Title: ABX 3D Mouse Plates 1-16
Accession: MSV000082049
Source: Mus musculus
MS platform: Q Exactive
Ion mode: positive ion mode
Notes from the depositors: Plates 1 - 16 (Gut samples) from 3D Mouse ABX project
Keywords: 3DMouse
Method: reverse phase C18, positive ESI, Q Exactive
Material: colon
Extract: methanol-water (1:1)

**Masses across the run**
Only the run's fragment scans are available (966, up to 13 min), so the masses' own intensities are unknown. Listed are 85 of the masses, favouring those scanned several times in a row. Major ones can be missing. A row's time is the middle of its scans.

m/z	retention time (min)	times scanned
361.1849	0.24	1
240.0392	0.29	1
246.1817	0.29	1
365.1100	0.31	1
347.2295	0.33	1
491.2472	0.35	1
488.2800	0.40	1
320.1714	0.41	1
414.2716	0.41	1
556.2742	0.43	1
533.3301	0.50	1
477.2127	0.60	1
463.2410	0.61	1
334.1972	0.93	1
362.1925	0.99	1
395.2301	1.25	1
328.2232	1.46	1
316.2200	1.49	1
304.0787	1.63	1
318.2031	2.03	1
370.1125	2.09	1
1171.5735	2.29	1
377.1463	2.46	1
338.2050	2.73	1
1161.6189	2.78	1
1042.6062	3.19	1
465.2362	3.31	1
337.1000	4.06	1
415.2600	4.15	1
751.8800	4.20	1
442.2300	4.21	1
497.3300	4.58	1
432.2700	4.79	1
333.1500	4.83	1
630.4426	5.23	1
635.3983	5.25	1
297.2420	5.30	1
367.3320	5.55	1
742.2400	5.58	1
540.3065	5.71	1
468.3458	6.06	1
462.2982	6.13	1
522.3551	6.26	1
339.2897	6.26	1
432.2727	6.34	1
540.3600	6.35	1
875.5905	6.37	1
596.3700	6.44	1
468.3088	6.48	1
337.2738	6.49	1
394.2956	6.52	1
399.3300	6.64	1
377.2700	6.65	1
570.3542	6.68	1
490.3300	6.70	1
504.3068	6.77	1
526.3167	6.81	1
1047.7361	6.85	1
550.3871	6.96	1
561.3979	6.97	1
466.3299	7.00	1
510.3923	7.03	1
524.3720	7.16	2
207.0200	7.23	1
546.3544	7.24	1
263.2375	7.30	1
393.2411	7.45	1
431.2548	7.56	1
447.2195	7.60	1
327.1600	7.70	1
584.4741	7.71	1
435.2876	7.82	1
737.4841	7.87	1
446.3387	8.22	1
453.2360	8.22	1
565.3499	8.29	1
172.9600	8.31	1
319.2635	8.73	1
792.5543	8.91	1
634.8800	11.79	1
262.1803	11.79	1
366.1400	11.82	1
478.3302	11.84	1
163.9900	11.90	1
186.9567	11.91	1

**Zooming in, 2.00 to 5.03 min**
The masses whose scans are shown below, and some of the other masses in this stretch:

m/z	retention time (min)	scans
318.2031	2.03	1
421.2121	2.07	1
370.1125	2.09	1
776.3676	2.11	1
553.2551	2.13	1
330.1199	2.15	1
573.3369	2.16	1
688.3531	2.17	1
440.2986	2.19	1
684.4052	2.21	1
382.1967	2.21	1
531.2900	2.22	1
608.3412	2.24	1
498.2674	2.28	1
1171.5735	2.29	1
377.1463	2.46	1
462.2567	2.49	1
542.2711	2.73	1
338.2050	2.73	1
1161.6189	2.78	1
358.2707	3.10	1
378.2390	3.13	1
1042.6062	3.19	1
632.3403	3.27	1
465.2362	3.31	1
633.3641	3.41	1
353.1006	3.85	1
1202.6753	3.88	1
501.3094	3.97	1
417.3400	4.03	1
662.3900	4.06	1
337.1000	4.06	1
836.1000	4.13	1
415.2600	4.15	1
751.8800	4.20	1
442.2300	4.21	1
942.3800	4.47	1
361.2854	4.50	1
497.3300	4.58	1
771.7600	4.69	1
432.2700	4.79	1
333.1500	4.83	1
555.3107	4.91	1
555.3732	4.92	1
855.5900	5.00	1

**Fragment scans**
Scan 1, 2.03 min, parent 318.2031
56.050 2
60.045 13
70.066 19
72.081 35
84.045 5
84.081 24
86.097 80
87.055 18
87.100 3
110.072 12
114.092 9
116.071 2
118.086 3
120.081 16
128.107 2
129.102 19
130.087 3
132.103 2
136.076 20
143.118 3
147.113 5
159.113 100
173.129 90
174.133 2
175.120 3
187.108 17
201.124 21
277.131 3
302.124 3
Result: C14H28N3O5+; most likely C14H27N3O5 as [M+H]+. No structure assigned. (p = 0.97). Likely class: Carboxylic acids and derivatives.
Fragment ions:
- 60.045 C2H6NO+
- 70.066 C4H8N+
- 72.081 C4H10N+
- 84.045 C4H6NO+
- 84.081 C5H10N+
- 86.097 C5H12N+
- 87.055 C3H7N2O+
- 110.072 C5H8N3+
- 114.092 C6H12NO+
- 120.081 C8H10N+
- 129.102 C6H13N2O+
- 136.076 C8H10NO+
- 147.113 C6H15N2O2+
- 159.113 C7H15N2O2+
- 173.129 C8H17N2O2+
- 187.108 C8H15N2O3+
- 201.124 C9H17N2O3+
Ranked candidates for C14H27N3O5 [M+H]+:
- Ser-Val-Ile, CCC(C)C(NC(=O)C(NC(=O)C(N)CO)C(C)C)C(=O)O 20%
- Ser-Val-Leu, CC(C)CC(NC(=O)C(NC(=O)C(N)CO)C(C)C)C(=O)O 15%
- Ser-Leu-Val, CC(C)CC(NC(=O)C(N)CO)C(=O)NC(C(=O)O)C(C)C 7%
- not listed 58%

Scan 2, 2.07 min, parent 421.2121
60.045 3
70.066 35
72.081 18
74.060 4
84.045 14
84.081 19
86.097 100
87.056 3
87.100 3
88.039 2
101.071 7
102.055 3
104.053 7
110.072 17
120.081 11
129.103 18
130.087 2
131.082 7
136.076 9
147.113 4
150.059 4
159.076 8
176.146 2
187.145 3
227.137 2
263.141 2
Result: Best ion formula, uncertain: C17H33N4O6S+. (p = 0.55).
Fragment ions:
- 70.066 C4H8N+
- 72.081 C4H10N+
- 74.060 C3H8NO+
- 84.045 C4H6NO+
- 84.081 C5H10N+
- 86.097 C5H12N+
- 101.071 C4H9N2O+
- 104.053 C4H10NS+
- 110.072 C5H8N3+
- 120.081 C8H10N+
- 129.103 C6H13N2O+
- 131.082 C5H11N2O2+
- 136.076 C8H10NO+
- 159.076 C6H11N2O3+

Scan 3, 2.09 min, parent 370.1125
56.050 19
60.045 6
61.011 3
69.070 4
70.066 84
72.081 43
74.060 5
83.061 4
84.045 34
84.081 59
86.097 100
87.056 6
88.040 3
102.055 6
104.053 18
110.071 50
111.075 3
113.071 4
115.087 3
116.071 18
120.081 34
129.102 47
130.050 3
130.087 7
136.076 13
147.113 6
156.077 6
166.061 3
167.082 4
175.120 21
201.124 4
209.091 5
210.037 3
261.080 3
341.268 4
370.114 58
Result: By mass alone: 156.077 C6H10N3O2+, 147.113 C6H15N2O2+, 136.076 C8H10NO+, 130.087 C6H12NO2+, 129.102 C6H13N2O+, 120.081 C8H10N+, 116.071 C5H10NO2+, 110.071 C5H8N3+, 102.055 C4H8NO2+, 87.056 C3H7N2O+, 86.097 C5H12N+, 84.081 C5H10N+, 84.045 C4H6NO+, 74.060 C3H8NO+, 72.081 C4H10N+, 70.066 C4H8N+, 60.045 C2H6NO+, 56.050 C3H6N+. Commonly read as 120.081 (phenylalanine immonium), 110.071 (histidine immonium), 86.097 (leucine or isoleucine immonium), though other structures fit. Tentative formulas, best first: C16H25BrN3O2+, score 0.09.

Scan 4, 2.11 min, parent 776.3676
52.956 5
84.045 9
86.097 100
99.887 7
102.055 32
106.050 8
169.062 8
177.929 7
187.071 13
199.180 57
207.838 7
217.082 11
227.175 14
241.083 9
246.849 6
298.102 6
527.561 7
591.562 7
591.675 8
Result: By mass alone: 169.062 C7H9N2O3+, 106.050 C3H8NO3+, 102.055 C4H8NO2+, 86.097 C5H12N+, 84.045 C4H6NO+. Commonly read as 86.097 (leucine or isoleucine immonium), though other structures fit.

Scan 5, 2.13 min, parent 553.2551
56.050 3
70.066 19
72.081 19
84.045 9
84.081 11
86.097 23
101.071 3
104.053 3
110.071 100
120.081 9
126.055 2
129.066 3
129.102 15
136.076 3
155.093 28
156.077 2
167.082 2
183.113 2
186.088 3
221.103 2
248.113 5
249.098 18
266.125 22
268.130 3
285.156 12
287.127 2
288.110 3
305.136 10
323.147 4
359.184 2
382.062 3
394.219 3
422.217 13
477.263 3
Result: Best ion formula, uncertain: C23H37N8O6S+. (p = 0.83).
Fragment ions:
- 70.066 C4H8N+
- 72.081 C4H10N+
- 84.045 C4H6NO+
- 84.081 C5H10N+
- 86.097 C5H12N+
- 110.071 C5H8N3+
- 120.081 C8H10N+
- 129.102 C6H13N2O+
- 155.093 C6H11N4O+
- 249.098 C11H13N4O3+
- 266.125 C11H16N5O3+
- 285.156 C12H21N4O4+

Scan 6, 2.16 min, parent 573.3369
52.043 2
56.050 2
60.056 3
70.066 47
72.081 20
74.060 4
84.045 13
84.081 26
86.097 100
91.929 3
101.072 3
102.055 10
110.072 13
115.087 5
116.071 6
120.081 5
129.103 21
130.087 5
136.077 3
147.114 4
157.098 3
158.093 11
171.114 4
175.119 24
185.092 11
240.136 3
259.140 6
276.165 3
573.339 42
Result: Best ion formula, uncertain: C24H45N8O8+. (p = 0.64).
Fragment ions:
- 70.066 C4H8N+
- 72.081 C4H10N+
- 74.060 C3H8NO+
- 84.045 C4H6NO+
- 84.081 C5H10N+
- 86.097 C5H12N+
- 102.055 C4H8NO2+
- 110.072 C5H8N3+
- 115.087 C5H11N2O+
- 116.071 C5H10NO2+
- 120.081 C8H10N+
- 129.103 C6H13N2O+
- 130.087 C6H12NO2+
- 147.114 C6H15N2O2+
- 158.093 C6H12N3O2+
- 171.114 C8H15N2O2+
- 175.119 C6H15N4O2+
- 185.092 C8H13N2O3+
- 259.140 C10H19N4O4+
- 573.339 precursor

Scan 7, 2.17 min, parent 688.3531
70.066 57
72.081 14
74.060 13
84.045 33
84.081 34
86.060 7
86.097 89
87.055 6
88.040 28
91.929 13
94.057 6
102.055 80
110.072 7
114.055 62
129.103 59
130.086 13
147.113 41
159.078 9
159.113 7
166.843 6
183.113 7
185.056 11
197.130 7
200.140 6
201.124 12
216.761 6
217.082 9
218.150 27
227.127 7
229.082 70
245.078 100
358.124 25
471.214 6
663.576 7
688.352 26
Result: Best ion formula, uncertain: C29H50N7O12+. (p = 0.62).
Fragment ions:
- 70.066 C4H8N+
- 72.081 C4H10N+
- 74.060 C3H8NO+
- 84.045 C4H6NO+
- 84.081 C5H10N+
- 86.060 C4H8NO+
- 86.097 C5H12N+
- 87.055 C3H7N2O+
- 88.040 C3H6NO2+
- 102.055 C4H8NO2+
- 110.072 C5H8N3+
- 114.055 C5H8NO2+
- 129.103 C6H13N2O+
- 130.086 C6H12NO2+
- 147.113 C6H15N2O2+
- 159.078 C6H11N2O3+
- 159.113 C7H15N2O2+
- 183.113 C9H15N2O2+
- 185.056 C7H9N2O4+
- 200.140 C9H18N3O2+
- 201.124 C9H17N2O3+
- 217.082 C8H13N2O5+
- 218.150 C9H20N3O3+
- 229.082 C9H13N2O5+
- 245.078 C9H13N2O6+
- 688.352 precursor

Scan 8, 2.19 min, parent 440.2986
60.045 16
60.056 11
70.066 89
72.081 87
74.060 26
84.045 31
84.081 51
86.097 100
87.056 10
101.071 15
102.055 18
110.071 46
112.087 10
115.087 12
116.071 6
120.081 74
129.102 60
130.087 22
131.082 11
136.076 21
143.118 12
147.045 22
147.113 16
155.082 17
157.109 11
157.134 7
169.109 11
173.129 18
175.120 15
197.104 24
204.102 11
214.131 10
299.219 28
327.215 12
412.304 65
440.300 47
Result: Best ion formula, uncertain: C20H38N7O4+. This ion alone may not settle the call. (p = 0.75).
Fragment ions:
- 60.045 C2H6NO+
- 70.066 C4H8N+
- 72.081 C4H10N+
- 74.060 C3H8NO+
- 84.045 C4H6NO+
- 84.081 C5H10N+
- 86.097 C5H12N+
- 87.056 C3H7N2O+
- 101.071 C4H9N2O+
- 102.055 C4H8NO2+
- 110.071 C5H8N3+
- 112.087 C5H10N3+
- 115.087 C5H11N2O+
- 116.071 C5H10NO2+
- 120.081 C8H10N+
- 129.102 C6H13N2O+
- 130.087 C6H12NO2+
- 131.082 C5H11N2O2+
- 136.076 C8H10NO+
- 143.118 C7H15N2O+
- 147.045 C9H7O2+
- 147.113 C6H15N2O2+
- 155.082 C7H11N2O2+
- 157.109 C6H13N4O+
- 157.134 C8H17N2O+
- 169.109 C7H13N4O+
- 173.129 C8H17N2O2+
- 175.120 C6H15N4O2+
- 197.104 C8H13N4O2+
- 204.102 C12H14NO2+
- 214.131 C8H16N5O2+
- 299.219 C13H27N6O2+
- 327.215 C14H27N6O3+
- 412.304 C19H38N7O3+ (loss of CO)
- 440.300 precursor

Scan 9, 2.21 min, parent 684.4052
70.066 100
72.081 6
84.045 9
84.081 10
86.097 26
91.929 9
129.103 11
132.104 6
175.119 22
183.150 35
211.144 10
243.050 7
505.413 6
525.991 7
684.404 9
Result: C30H54N9O9+; most likely C30H53N9O9 as [M+H]+. No structure assigned. (p = 0.83). Likely class: Polypeptides.
Fragment ions:
- 70.066 C4H8N+
- 72.081 C4H10N+
- 84.045 C4H6NO+
- 84.081 C5H10N+
- 86.097 C5H12N+
- 129.103 C6H13N2O+
- 175.119 C6H15N4O2+
- 183.150 C10H19N2O+
- 211.144 C11H19N2O2+
- 243.050 C10H11O7+
- 684.404 precursor

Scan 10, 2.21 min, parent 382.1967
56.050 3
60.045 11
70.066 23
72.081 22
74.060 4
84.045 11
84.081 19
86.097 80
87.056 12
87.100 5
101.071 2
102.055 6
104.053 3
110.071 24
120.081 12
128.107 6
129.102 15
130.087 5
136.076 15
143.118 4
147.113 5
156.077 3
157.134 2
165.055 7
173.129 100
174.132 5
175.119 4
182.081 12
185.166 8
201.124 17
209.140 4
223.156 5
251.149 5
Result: C18H28N3O6+; most likely C18H27N3O6 as [M+H]+. No structure assigned. (p = 0.99). Likely class: Polypeptides.
Fragment ions:
- 60.045 C2H6NO+
- 70.066 C4H8N+
- 72.081 C4H10N+
- 74.060 C3H8NO+
- 84.045 C4H6NO+
- 84.081 C5H10N+
- 86.097 C5H12N+
- 87.056 C3H7N2O+
- 102.055 C4H8NO2+
- 110.071 C5H8N3+
- 120.081 C8H10N+
- 128.107 C7H14NO+
- 129.102 C6H13N2O+
- 130.087 C6H12NO2+
- 136.076 C8H10NO+
- 147.113 C6H15N2O2+
- 165.055 C9H9O3+
- 173.129 C8H17N2O2+
- 182.081 C9H12NO3+
- 185.166 C10H21N2O+
- 201.124 C9H17N2O3+
- 251.149 C11H23O6+

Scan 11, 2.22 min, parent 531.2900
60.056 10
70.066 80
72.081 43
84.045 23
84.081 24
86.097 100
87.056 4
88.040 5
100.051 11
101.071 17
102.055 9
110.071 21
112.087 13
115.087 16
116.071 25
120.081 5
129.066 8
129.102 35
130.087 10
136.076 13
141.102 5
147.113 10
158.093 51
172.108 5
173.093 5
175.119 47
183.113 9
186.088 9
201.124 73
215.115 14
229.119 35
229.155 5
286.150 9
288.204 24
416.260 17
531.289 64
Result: Best ion formula, uncertain: C21H39N8O8+. (p = 0.62).
Fragment ions:
- 70.066 C4H8N+
- 72.081 C4H10N+
- 84.045 C4H6NO+
- 84.081 C5H10N+
- 86.097 C5H12N+
- 87.056 C3H7N2O+
- 88.040 C3H6NO2+
- 100.051 C3H6N3O+
- 101.071 C4H9N2O+
- 102.055 C4H8NO2+
- 110.071 C5H8N3+
- 112.087 C5H10N3+
- 115.087 C5H11N2O+
- 116.071 C5H10NO2+
- 120.081 C8H10N+
- 129.066 C5H9N2O2+
- 129.102 C6H13N2O+
- 130.087 C6H12NO2+
- 136.076 C8H10NO+
- 141.102 C7H13N2O+
- 147.113 C6H15N2O2+
- 158.093 C6H12N3O2+
- 172.108 C7H14N3O2+
- 173.093 C7H13N2O3+
- 175.119 C6H15N4O2+
- 183.113 C9H15N2O2+
- 186.088 C7H12N3O3+
- 201.124 C9H17N2O3+
- 215.115 C8H15N4O3+
- 229.119 C10H17N2O4+
- 229.155 C11H21N2O3+
- 286.150 C10H24NO8+
- 288.204 C12H26N5O3+
- 531.289 precursor

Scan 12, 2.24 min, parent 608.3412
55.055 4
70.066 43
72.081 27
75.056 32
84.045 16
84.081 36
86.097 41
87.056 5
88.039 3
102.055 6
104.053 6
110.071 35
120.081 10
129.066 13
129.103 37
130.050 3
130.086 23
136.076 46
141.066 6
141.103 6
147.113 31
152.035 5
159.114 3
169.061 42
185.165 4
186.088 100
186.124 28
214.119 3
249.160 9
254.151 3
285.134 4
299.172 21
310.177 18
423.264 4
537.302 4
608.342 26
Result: C28H46N7O8+; most likely C28H45N7O8 as [M+H]+. No structure assigned. (p = 0.75).
Fragment ions:
- 55.055 C4H7+
- 70.066 C4H8N+
- 72.081 C4H10N+
- 75.056 C2H7N2O+
- 84.045 C4H6NO+
- 84.081 C5H10N+
- 86.097 C5H12N+
- 87.056 C3H7N2O+
- 102.055 C4H8NO2+
- 110.071 C5H8N3+
- 120.081 C8H10N+
- 129.066 C5H9N2O2+
- 129.103 C6H13N2O+
- 130.086 C6H12NO2+
- 136.076 C8H10NO+
- 141.066 C6H9N2O2+
- 141.103 C7H13N2O+
- 147.113 C6H15N2O2+
- 152.035 C7H6NO3+
- 169.061 C7H9N2O3+
- 186.088 C7H12N3O3+
- 186.124 C8H16N3O2+
- 249.160 C14H21N2O2+
- 299.172 C13H23N4O4+
- 310.177 C15H24N3O4+
- 608.342 precursor
Ranked candidates for C28H45N7O8 [M+H]+:
- CC(C)CC(NC(=O)C(CCC(N)=O)NC(=O)CN)C(=O)NC(Cc1ccc(O)cc1)C(=O)NC(CCCCN)C(=O)O (in silico) 7%
- CCC(C)C(NC(=O)C(CCC(N)=O)NC(=O)CN)C(=O)NC(Cc1ccc(O)cc1)C(=O)NC(CCCCN)C(=O)O (in silico) 3%
- not listed 90%

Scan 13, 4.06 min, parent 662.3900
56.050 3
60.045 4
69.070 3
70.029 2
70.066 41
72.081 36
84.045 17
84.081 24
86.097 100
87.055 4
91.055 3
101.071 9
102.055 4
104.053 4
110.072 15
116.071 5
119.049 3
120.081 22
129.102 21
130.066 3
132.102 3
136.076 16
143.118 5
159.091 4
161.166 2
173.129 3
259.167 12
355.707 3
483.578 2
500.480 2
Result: By mass alone: 143.118 C7H15N2O+, 136.076 C8H10NO+, 129.102 C6H13N2O+, 120.081 C8H10N+, 110.072 C5H8N3+, 101.071 C4H9N2O+, 86.097 C5H12N+, 84.081 C5H10N+, 84.045 C4H6NO+, 72.081 C4H10N+, 70.066 C4H8N+. Commonly read as 136.076 (tyrosine immonium), 120.081 (phenylalanine immonium), 110.072 (histidine immonium), though other structures fit.

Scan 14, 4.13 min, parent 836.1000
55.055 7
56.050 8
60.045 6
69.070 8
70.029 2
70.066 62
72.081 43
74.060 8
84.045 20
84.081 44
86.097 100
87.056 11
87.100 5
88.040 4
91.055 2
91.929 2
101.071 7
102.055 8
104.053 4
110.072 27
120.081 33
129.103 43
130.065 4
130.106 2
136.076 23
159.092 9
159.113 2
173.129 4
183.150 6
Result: By mass alone: 159.092 C10H11N2+, 136.076 C8H10NO+, 129.103 C6H13N2O+, 120.081 C8H10N+, 110.072 C5H8N3+, 102.055 C4H8NO2+, 101.071 C4H9N2O+, 87.056 C3H7N2O+, 86.097 C5H12N+, 84.081 C5H10N+, 84.045 C4H6NO+, 74.060 C3H8NO+, 72.081 C4H10N+, 70.066 C4H8N+, 69.070 C5H9+, 60.045 C2H6NO+, 56.050 C3H6N+, 55.055 C4H7+. Commonly read as 136.076 (tyrosine immonium), 120.081 (phenylalanine immonium), 110.072 (histidine immonium), though other structures fit.

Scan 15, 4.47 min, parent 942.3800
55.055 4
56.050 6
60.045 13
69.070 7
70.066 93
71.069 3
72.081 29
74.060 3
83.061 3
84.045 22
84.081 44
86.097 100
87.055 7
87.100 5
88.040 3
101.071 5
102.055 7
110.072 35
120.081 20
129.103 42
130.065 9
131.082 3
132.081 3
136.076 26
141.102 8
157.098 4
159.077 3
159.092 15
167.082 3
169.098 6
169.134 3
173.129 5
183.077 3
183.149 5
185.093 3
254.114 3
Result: By mass alone: 169.098 C8H13N2O2+, 159.092 C10H11N2+, 141.102 C7H13N2O+, 136.076 C8H10NO+, 130.065 C9H8N+, 129.103 C6H13N2O+, 120.081 C8H10N+, 110.072 C5H8N3+, 102.055 C4H8NO2+, 101.071 C4H9N2O+, 87.055 C3H7N2O+, 86.097 C5H12N+, 84.081 C5H10N+, 84.045 C4H6NO+, 72.081 C4H10N+, 70.066 C4H8N+, 69.070 C5H9+, 60.045 C2H6NO+, 56.050 C3H6N+. Commonly read as 159.092 (tryptophan immonium), 136.076 (tyrosine immonium), 120.081 (phenylalanine immonium), though other structures fit.

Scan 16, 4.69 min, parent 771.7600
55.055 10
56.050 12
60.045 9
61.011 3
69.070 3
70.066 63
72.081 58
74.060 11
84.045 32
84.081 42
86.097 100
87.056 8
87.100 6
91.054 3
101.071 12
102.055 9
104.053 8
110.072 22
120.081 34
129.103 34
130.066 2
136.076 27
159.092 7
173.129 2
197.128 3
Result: By mass alone: 159.092 C10H11N2+, 136.076 C8H10NO+, 129.103 C6H13N2O+, 120.081 C8H10N+, 110.072 C5H8N3+, 102.055 C4H8NO2+, 101.071 C4H9N2O+, 87.056 C3H7N2O+, 86.097 C5H12N+, 84.081 C5H10N+, 84.045 C4H6NO+, 74.060 C3H8NO+, 72.081 C4H10N+, 70.066 C4H8N+, 60.045 C2H6NO+, 56.050 C3H6N+, 55.055 C4H7+. Commonly read as 136.076 (tyrosine immonium), 120.081 (phenylalanine immonium), 110.072 (histidine immonium), though other structures fit.

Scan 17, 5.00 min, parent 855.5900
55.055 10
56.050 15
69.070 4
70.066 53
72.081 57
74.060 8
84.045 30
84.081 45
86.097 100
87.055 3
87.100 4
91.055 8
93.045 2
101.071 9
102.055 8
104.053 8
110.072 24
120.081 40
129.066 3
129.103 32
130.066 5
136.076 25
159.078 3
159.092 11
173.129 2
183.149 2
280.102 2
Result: By mass alone: 159.092 C10H11N2+, 136.076 C8H10NO+, 129.103 C6H13N2O+, 120.081 C8H10N+, 110.072 C5H8N3+, 102.055 C4H8NO2+, 101.071 C4H9N2O+, 91.055 C7H7+, 86.097 C5H12N+, 84.081 C5H10N+, 84.045 C4H6NO+, 74.060 C3H8NO+, 72.081 C4H10N+, 70.066 C4H8N+, 56.050 C3H6N+, 55.055 C4H7+. Commonly read as 136.076 (tyrosine immonium), 120.081 (phenylalanine immonium), 110.072 (histidine immonium), though other structures fit.

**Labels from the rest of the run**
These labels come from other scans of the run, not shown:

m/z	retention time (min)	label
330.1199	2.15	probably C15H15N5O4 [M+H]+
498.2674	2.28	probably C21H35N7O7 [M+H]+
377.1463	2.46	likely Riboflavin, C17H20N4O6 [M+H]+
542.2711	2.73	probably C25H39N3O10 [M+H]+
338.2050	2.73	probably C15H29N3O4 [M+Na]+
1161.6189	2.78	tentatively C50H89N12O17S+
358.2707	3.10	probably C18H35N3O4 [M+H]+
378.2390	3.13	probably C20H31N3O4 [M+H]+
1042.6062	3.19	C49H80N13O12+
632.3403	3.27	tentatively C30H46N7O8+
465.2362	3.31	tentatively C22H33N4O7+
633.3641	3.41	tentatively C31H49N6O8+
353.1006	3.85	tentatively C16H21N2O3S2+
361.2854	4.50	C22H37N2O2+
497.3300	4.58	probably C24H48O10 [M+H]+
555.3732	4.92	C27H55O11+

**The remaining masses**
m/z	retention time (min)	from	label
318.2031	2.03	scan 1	probably C14H27N3O5 [M+H]+
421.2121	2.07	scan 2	tentatively C17H33N4O6S+
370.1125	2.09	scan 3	unknown
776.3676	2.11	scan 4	unknown
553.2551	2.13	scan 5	tentatively C23H37N8O6S+
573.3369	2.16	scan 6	tentatively C24H45N8O8+
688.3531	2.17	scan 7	tentatively C29H50N7O12+
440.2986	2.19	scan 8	tentatively C20H38N7O4+
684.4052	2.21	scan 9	probably C30H53N9O9 [M+H]+
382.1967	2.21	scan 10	probably C18H27N3O6 [M+H]+
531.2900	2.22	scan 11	tentatively C21H39N8O8+
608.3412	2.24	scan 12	probably C28H45N7O8 [M+H]+
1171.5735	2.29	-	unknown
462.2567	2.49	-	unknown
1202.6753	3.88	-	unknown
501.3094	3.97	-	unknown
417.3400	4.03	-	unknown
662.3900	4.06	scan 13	unknown
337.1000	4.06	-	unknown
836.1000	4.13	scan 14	unknown
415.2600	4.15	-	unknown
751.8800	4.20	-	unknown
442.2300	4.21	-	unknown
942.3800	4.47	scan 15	unknown
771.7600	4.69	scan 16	unknown
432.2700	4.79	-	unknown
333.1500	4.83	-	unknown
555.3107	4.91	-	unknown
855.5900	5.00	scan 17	unknown